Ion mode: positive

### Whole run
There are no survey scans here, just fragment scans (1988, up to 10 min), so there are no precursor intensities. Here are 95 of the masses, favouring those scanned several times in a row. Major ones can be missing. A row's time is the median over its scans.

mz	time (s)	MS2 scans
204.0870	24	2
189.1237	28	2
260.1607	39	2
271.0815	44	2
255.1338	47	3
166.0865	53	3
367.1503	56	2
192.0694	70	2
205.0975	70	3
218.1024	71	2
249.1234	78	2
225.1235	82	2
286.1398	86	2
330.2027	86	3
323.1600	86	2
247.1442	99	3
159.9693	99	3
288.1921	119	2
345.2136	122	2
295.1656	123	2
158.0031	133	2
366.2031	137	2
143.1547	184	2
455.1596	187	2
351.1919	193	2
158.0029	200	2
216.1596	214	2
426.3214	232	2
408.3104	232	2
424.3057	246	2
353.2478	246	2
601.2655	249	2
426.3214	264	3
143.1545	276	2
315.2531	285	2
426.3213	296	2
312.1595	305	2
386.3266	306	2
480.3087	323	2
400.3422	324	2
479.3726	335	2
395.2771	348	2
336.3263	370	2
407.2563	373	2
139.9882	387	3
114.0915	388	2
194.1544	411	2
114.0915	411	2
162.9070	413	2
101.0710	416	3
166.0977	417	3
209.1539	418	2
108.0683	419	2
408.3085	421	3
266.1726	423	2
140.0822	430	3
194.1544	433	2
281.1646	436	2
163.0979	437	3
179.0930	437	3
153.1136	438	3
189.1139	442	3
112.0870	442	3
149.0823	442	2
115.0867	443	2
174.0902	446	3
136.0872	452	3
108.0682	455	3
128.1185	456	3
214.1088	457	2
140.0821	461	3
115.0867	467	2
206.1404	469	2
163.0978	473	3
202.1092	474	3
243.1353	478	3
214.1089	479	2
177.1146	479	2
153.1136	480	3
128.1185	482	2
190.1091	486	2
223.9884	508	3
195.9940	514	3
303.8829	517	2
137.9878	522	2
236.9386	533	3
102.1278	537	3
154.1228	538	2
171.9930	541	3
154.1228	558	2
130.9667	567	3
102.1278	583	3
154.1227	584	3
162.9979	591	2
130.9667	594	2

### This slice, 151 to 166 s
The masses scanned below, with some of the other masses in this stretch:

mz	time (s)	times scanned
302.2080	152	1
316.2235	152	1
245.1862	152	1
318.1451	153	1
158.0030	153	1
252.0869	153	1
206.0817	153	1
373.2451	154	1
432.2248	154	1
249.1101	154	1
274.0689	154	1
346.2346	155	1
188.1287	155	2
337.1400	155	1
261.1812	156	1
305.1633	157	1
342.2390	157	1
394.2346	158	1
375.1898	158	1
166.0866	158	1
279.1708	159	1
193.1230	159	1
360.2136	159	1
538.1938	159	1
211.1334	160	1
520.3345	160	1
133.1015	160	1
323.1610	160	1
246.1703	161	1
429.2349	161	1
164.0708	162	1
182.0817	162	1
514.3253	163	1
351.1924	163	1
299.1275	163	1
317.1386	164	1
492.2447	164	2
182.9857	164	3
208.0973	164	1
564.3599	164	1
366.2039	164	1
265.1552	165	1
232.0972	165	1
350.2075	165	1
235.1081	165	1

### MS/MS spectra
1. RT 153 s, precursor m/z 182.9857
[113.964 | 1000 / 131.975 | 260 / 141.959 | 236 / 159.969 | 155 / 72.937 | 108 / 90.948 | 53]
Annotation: Reads as inorganic or metal-containing ion. Confidence 0.80.

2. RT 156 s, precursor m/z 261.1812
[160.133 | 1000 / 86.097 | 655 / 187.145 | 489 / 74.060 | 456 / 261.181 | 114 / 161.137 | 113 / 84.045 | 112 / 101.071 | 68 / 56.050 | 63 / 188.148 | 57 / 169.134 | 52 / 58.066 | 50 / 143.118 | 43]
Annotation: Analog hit: Thr-Ile | CCC(C)C(NC(=O)C(N)C(C)O)C(=O)O | [M+H]+ | delta +28.0313 | +C2H4. That gives C12H24N2O4 ([M+H]+). The scaffold is a hypothesis.
Peaks: m/z 261.181 precursor; m/z 187.145 C9H19N2O2+ (loss of C3H6O2); m/z 169.134 C9H17N2O+ (loss of C3H8O3); m/z 160.133 C8H18NO2+; m/z 143.118 C7H15N2O+; m/z 101.071 C4H9N2O+; m/z 86.097 C5H12N+; m/z 84.045 C4H6NO+; m/z 74.060 C3H8NO+; m/z 58.066 C3H8N+; m/z 56.050 C3H6N+

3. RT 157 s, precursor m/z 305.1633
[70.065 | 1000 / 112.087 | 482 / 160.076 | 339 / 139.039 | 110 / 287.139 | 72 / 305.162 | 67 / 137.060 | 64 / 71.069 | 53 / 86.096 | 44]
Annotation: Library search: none. Formula: undetermined. By mass alone: 112.087 C5H10N3+, 70.065 C4H8N+.

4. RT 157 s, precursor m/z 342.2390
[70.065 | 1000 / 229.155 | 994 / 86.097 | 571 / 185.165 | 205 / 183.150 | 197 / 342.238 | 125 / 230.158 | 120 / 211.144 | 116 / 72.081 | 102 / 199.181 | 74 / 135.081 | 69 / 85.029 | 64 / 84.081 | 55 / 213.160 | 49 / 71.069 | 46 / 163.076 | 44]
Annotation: Formula C17H31N3O4, ion [M+H]+. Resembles diprotin A (CCC(C)C(N)C(=O)N1CCCC1C(=O)NC(C(=O)O)C(C)CC) but not peak for peak; possibly an isomer.
Peaks: m/z 342.238 precursor; m/z 229.155 C11H21N2O3+; m/z 211.144 C11H19N2O2+; m/z 183.150 C10H19N2O+; m/z 163.076 C10H11O2+; m/z 86.097 C5H12N+; m/z 84.081 C5H10N+; m/z 72.081 C4H10N+; m/z 70.065 C4H8N+

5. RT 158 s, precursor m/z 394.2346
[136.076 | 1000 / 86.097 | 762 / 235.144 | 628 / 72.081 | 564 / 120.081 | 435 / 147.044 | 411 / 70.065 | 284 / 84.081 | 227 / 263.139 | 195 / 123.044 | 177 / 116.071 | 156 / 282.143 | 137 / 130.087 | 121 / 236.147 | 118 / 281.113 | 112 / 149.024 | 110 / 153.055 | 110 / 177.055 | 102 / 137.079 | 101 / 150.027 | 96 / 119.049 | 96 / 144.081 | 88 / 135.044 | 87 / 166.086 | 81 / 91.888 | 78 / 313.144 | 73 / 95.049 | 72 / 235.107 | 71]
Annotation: Ion C20H32N3O5+, likely [M+H]+ of C20H31N3O5; structure open. Confidence 0.94.
Peaks: m/z 281.113 C13H17N2O5+; m/z 263.139 C14H19N2O3+; m/z 235.144 C13H19N2O2+; m/z 235.107 C12H15N2O3+; m/z 177.055 C10H9O3+; m/z 166.086 C9H12NO2+; m/z 153.055 C8H9O3+; m/z 149.024 C8H5O3+; m/z 147.044 C9H7O2+; m/z 144.081 C10H10N+; m/z 136.076 C8H10NO+; m/z 135.044 C8H7O2+; m/z 130.087 C6H12NO2+; m/z 123.044 C7H7O2+; m/z 120.081 C8H10N+; m/z 119.049 C8H7O+; m/z 116.071 C5H10NO2+; m/z 95.049 C6H7O+; m/z 86.097 C5H12N+; m/z 84.081 C5H10N+; m/z 72.081 C4H10N+; m/z 70.065 C4H8N+

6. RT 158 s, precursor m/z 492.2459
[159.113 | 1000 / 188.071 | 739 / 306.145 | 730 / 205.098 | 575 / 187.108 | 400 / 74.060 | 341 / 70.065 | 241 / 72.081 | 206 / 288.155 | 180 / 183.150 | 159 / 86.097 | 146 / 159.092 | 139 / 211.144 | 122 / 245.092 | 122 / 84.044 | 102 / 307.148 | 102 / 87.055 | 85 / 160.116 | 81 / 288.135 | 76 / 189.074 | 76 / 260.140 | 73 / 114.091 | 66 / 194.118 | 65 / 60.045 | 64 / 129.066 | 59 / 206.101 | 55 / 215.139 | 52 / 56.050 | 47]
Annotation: Ion C23H34N5O7+, likely [M+H]+ of C23H33N5O7; structure open. Confidence 0.99.
Structure candidates for C23H33N5O7 [M+H]+, most likely first: CC(C)C(NC(=O)C(N)CO)C(=O)NC(C(=O)NC(Cc1c[nH]c2ccccc12)C(=O)O)C(C)O (in silico) (0.21); none of these (0.79)
Peaks: m/z 306.145 C15H20N3O4+; m/z 288.155 C12H22N3O5+; m/z 288.135 C15H18N3O3+; m/z 260.140 C14H18N3O2+; m/z 245.092 C13H13N2O3+; m/z 215.139 C10H19N2O3+; m/z 211.144 C11H19N2O2+; m/z 205.098 C11H13N2O2+; m/z 194.118 C11H16NO2+; m/z 188.071 C11H10NO2+; m/z 187.108 C8H15N2O3+; m/z 183.150 C10H19N2O+; m/z 159.113 C7H15N2O2+; m/z 159.092 C10H11N2+; m/z 129.066 C5H9N2O2+; m/z 114.091 C6H12NO+; m/z 87.055 C3H7N2O+; m/z 86.097 C5H12N+; m/z 84.044 C4H6NO+; m/z 74.060 C3H8NO+; m/z 72.081 C4H10N+; m/z 70.065 C4H8N+; m/z 60.045 C2H6NO+; m/z 56.050 C3H6N+

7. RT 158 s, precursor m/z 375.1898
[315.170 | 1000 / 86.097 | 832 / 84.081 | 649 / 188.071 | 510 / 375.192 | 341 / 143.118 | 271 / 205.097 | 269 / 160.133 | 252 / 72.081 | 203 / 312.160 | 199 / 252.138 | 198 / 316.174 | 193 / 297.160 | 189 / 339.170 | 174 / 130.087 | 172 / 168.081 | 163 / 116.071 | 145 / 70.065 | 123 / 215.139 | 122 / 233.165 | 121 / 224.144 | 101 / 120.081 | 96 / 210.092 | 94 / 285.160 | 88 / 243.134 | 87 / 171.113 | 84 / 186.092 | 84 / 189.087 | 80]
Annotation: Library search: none. Formula: undetermined. Mass differences fit 2 H2O to 339.170. By mass alone: 171.113 C8H15N2O2+, 160.133 C8H18NO2+, 143.118 C7H15N2O+, 130.087 C6H12NO2+, 120.081 C8H10N+, 116.071 C5H10NO2+, 86.097 C5H12N+, 84.081 C5H10N+, 72.081 C4H10N+, 70.065 C4H8N+.

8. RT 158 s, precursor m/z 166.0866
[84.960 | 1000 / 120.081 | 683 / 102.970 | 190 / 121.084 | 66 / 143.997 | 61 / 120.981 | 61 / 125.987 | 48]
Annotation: Likely Phenylalanine, NC(Cc1ccccc1)C(=O)O (C9H11NO2, [M+H]+). Much of the strong signal is not assigned to this ion.

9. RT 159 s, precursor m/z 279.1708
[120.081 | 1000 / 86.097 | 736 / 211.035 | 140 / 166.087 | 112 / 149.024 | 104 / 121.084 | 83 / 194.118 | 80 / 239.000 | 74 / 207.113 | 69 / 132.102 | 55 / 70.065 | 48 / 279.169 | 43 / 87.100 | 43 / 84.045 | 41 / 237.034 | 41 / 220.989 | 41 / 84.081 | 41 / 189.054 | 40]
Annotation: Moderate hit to H-Leu-Phe-OH, CC(C)CC(N)C(=O)NC(Cc1ccccc1)C(=O)O; C15H22N2O3 as [M+H]+. The formula is firmer than the structure.
Peaks: m/z 279.169 precursor; m/z 166.087 C9H12NO2+; m/z 149.024 C8H5O3+; m/z 132.102 C6H14NO2+; m/z 120.081 C8H10N+; m/z 86.097 C5H12N+; m/z 84.081 C5H10N+; m/z 84.045 C4H6NO+; m/z 70.065 C4H8N+

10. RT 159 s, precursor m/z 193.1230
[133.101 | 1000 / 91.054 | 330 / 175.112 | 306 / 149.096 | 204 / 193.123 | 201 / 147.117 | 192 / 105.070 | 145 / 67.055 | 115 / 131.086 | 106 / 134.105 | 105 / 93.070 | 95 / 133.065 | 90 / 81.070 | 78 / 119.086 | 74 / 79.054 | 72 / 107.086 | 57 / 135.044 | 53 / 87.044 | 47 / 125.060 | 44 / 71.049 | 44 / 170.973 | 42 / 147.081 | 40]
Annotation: The ion is C12H17O2+. Confidence 1.00.
Peaks: m/z 193.123 precursor; m/z 175.112 C12H15O+ (loss of H2O); m/z 149.096 C10H13O+ (loss of C2H4O); m/z 147.117 C11H15+ (loss of CH2O2); m/z 147.081 C10H11O+ (loss of C2H6O); m/z 135.044 C8H7O2+ (loss of C4H10); m/z 133.101 C10H13+ (loss of C2H4O2); m/z 133.065 C9H9O+ (loss of C3H8O); m/z 131.086 C10H11+ (loss of C2H6O2); m/z 125.060 C7H9O2+ (loss of C5H8); m/z 119.086 C9H11+ (loss of C3H6O2); m/z 107.086 C8H11+ (loss of C4H6O2); m/z 105.070 C8H9+ (loss of C4H8O2); m/z 93.070 C7H9+; m/z 91.054 C7H7+; m/z 87.044 C4H7O2+; m/z 81.070 C6H9+; m/z 79.054 C6H7+; m/z 71.049 C4H7O+; m/z 67.055 C5H7+

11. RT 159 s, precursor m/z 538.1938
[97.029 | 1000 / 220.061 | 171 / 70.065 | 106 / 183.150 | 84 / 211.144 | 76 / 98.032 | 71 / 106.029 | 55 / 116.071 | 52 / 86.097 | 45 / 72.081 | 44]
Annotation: Tentatively O=C(OCC1(O)COC(OC2C(Oc3ccc(CCO)cc3)OC(CO)C(O)C2O)C1O)c1cccnc1 or a related isomer (C25H31NO12, [M+H]+). Confidence 0.51.
Peaks: m/z 220.061 C11H10NO4+; m/z 116.071 C5H10NO2+; m/z 106.029 C6H4NO+; m/z 97.029 C5H5O2+; m/z 86.097 C5H12N+; m/z 72.081 C4H10N+; m/z 70.065 C4H8N+

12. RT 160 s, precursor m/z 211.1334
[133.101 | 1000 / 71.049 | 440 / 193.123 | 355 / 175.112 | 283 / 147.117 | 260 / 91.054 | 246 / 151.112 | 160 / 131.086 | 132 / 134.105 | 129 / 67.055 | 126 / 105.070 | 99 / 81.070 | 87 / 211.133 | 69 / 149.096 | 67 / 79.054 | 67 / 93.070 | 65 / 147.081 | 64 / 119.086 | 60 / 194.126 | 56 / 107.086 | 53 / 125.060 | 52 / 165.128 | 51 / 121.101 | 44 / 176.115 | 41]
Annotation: The ion is C12H19O3+. Confidence 1.00.
Peaks: m/z 211.133 precursor; m/z 193.123 C12H17O2+ (loss of H2O); m/z 175.112 C12H15O+ (loss of 2 H2O); m/z 165.128 C11H17O+ (loss of CH2O2); m/z 151.112 C10H15O+ (loss of C2H4O2); m/z 149.096 C10H13O+ (loss of C2H6O2); m/z 147.117 C11H15+ (loss of CH2O2 + H2O); m/z 147.081 C10H11O+; m/z 133.101 C10H13+ (loss of C2H6O3); m/z 131.086 C10H11+; m/z 125.060 C7H9O2+ (loss of C5H10O); m/z 121.101 C9H13+ (loss of C3H6O3); m/z 119.086 C9H11+ (loss of C3H8O3); m/z 107.086 C8H11+; m/z 105.070 C8H9+; m/z 93.070 C7H9+; m/z 91.054 C7H7+; m/z 81.070 C6H9+; m/z 79.054 C6H7+; m/z 71.049 C4H7O+; m/z 67.055 C5H7+

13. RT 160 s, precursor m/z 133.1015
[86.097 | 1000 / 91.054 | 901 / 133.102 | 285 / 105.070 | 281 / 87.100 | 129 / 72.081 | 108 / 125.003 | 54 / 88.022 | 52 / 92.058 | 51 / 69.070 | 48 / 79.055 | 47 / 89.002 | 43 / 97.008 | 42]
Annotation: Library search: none. Formula: undetermined. Mass differences fit C2H4 to 105.070, C3H6 to 91.054. By mass alone: 105.070 C8H9+, 91.054 C7H7+.

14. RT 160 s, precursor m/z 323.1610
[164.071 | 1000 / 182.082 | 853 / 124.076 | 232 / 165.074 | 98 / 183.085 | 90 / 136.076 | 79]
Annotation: Best ion formula, uncertain: C16H23N2O5+. Confidence 0.51.
Peaks: m/z 182.082 C9H12NO3+; m/z 164.071 C9H10NO2+; m/z 136.076 C8H10NO+; m/z 124.076 C7H10NO+

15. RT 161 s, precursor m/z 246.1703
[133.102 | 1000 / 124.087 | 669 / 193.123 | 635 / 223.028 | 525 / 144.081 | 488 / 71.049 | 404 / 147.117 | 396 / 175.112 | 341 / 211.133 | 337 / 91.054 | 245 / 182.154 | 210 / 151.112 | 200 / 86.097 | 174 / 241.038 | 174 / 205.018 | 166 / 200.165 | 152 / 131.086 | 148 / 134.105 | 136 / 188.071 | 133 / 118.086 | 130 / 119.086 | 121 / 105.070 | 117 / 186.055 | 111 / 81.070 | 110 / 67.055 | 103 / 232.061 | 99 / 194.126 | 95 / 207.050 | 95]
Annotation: The ion is C12H24NO4+. Confidence 0.98.
Peaks: m/z 211.133 C12H19O3+ (loss of H2O + NH3); m/z 200.165 C11H22NO2+ (loss of CH2O2); m/z 193.123 C12H17O2+ (loss of 2 H2O + NH3); m/z 182.154 C11H20NO+ (loss of CH2O2 + H2O); m/z 175.112 C12H15O+; m/z 151.112 C10H15O+; m/z 147.117 C11H15+; m/z 133.102 C10H13+; m/z 131.086 C10H11+; m/z 119.086 C9H11+; m/z 105.070 C8H9+; m/z 91.054 C7H7+; m/z 81.070 C6H9+; m/z 71.049 C4H7O+; m/z 67.055 C5H7+

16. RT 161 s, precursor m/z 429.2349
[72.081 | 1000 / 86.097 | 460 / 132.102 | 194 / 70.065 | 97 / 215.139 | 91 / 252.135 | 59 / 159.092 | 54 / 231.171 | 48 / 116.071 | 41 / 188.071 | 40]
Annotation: The ion is C19H33N4O7+. Confidence 0.93.
Peaks: m/z 252.135 C12H18N3O3+; m/z 231.171 C11H23N2O3+; m/z 215.139 C10H19N2O3+; m/z 188.071 C11H10NO2+; m/z 159.092 C10H11N2+; m/z 132.102 C6H14NO2+; m/z 116.071 C5H10NO2+; m/z 86.097 C5H12N+; m/z 72.081 C4H10N+; m/z 70.065 C4H8N+

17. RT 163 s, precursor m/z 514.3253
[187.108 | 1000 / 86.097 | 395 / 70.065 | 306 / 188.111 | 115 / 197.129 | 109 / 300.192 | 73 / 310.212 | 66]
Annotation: Best ion formula, uncertain: C24H44N5O7+. Confidence 0.67.
Peaks: m/z 310.212 C16H28N3O3+; m/z 300.192 C14H26N3O4+; m/z 197.129 C10H17N2O2+; m/z 187.108 C8H15N2O3+; m/z 86.097 C5H12N+; m/z 70.065 C4H8N+

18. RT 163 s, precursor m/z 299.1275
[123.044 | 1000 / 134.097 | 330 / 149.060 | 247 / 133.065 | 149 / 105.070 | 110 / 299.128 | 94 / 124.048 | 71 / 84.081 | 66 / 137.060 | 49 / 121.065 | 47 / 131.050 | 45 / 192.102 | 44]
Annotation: The ion is C18H19O4+. Confidence 1.00.
Structure candidates, most likely first: 2',4'-Dihydroxy-3,7':4,8'-diepoxylign-7-ene, CC=Cc1ccc2c(c1)OC(c1ccc(O)cc1O)C(C)O2 as [M+H]+ (0.33); OCC(Cc1ccc(O)c(O)c1)C(CO)Cc1ccc(O)c(O)c1 as [M+H-2H2O]+ (0.07); none of these (0.60)
Peaks: m/z 299.128 precursor; m/z 149.060 C9H9O2+; m/z 137.060 C8H9O2+; m/z 133.065 C9H9O+; m/z 131.050 C9H7O+; m/z 123.044 C7H7O2+; m/z 121.065 C8H9O+; m/z 105.070 C8H9+

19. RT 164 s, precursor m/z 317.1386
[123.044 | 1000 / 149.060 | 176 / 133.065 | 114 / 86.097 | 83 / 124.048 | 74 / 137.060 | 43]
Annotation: The ion is C18H21O5+. Confidence 0.97.
Structure candidates, most likely first: OCC(Cc1ccc(O)c(O)c1)C(CO)Cc1ccc(O)c(O)c1 as [M+H-H2O]+ (0.24); Oc1ccc(CC2COCC2Cc2ccc(O)c(O)c2)cc1O as [M+H]+ (in silico) (0.04); none of these (0.72)
Peaks: m/z 149.060 C9H9O2+; m/z 137.060 C8H9O2+; m/z 133.065 C9H9O+; m/z 123.044 C7H7O2+

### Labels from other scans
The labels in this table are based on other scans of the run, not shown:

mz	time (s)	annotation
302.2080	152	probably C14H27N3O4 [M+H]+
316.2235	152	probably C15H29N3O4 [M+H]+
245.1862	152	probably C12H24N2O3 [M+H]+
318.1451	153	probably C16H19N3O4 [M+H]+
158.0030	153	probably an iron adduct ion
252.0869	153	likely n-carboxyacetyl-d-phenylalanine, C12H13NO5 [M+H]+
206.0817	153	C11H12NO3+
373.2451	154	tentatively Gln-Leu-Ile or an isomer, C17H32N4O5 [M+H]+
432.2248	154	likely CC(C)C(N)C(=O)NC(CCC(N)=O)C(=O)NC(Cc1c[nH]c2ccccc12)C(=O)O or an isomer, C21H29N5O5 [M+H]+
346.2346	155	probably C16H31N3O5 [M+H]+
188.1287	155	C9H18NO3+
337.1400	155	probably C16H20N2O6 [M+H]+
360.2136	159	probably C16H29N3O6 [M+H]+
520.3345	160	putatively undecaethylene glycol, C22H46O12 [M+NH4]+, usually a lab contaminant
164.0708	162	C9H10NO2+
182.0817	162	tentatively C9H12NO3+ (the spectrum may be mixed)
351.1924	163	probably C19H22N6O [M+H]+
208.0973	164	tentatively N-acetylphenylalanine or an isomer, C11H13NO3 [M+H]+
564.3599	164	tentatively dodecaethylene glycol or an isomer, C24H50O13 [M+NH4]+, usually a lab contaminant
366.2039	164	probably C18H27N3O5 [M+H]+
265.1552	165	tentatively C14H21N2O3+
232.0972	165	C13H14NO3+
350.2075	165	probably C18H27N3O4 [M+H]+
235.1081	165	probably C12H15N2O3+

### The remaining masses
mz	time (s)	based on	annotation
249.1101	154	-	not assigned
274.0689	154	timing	probably [M+Na]+ of the molecule that gives 252.0869 (likely n-carboxyacetyl-d-phenylalanine)
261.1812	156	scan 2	probably C12H24N2O4 [M+H]+
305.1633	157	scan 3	not assigned
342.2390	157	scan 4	tentatively diprotin A or an isomer, C17H31N3O4 [M+H]+
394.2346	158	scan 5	probably C20H31N3O5 [M+H]+
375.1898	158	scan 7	not assigned
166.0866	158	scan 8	likely Phenylalanine, C9H11NO2 [M+H]+ (the spectrum may be mixed)
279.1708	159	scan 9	tentatively H-Leu-Phe-OH or an isomer, C15H22N2O3 [M+H]+
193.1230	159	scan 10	C12H17O2+
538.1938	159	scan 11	tentatively O=C(OCC1(O)COC(OC2C(Oc3ccc(CCO)cc3)OC(CO)C(O)C2O)C1O)c1cccnc1 or an isomer, C25H31NO12 [M+H]+
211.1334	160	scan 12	C12H19O3+
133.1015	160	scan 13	not assigned
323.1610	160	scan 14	tentatively C16H23N2O5+
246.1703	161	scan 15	C12H24NO4+
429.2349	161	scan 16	C19H33N4O7+
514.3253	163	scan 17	tentatively C24H44N5O7+
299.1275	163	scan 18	C18H19O4+
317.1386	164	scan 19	C18H21O5+
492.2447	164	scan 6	probably C23H33N5O7 [M+H]+
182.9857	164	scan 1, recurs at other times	probably an inorganic or metal-containing ion (perhaps background, or a peak's tail)

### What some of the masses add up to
- At 153 s, 2 masses probably come from one molecule, likely n-carboxyacetyl-d-phenylalanine (C12H13NO5): 252.0869 [M+H]+ and 274.0689 [M+Na]+.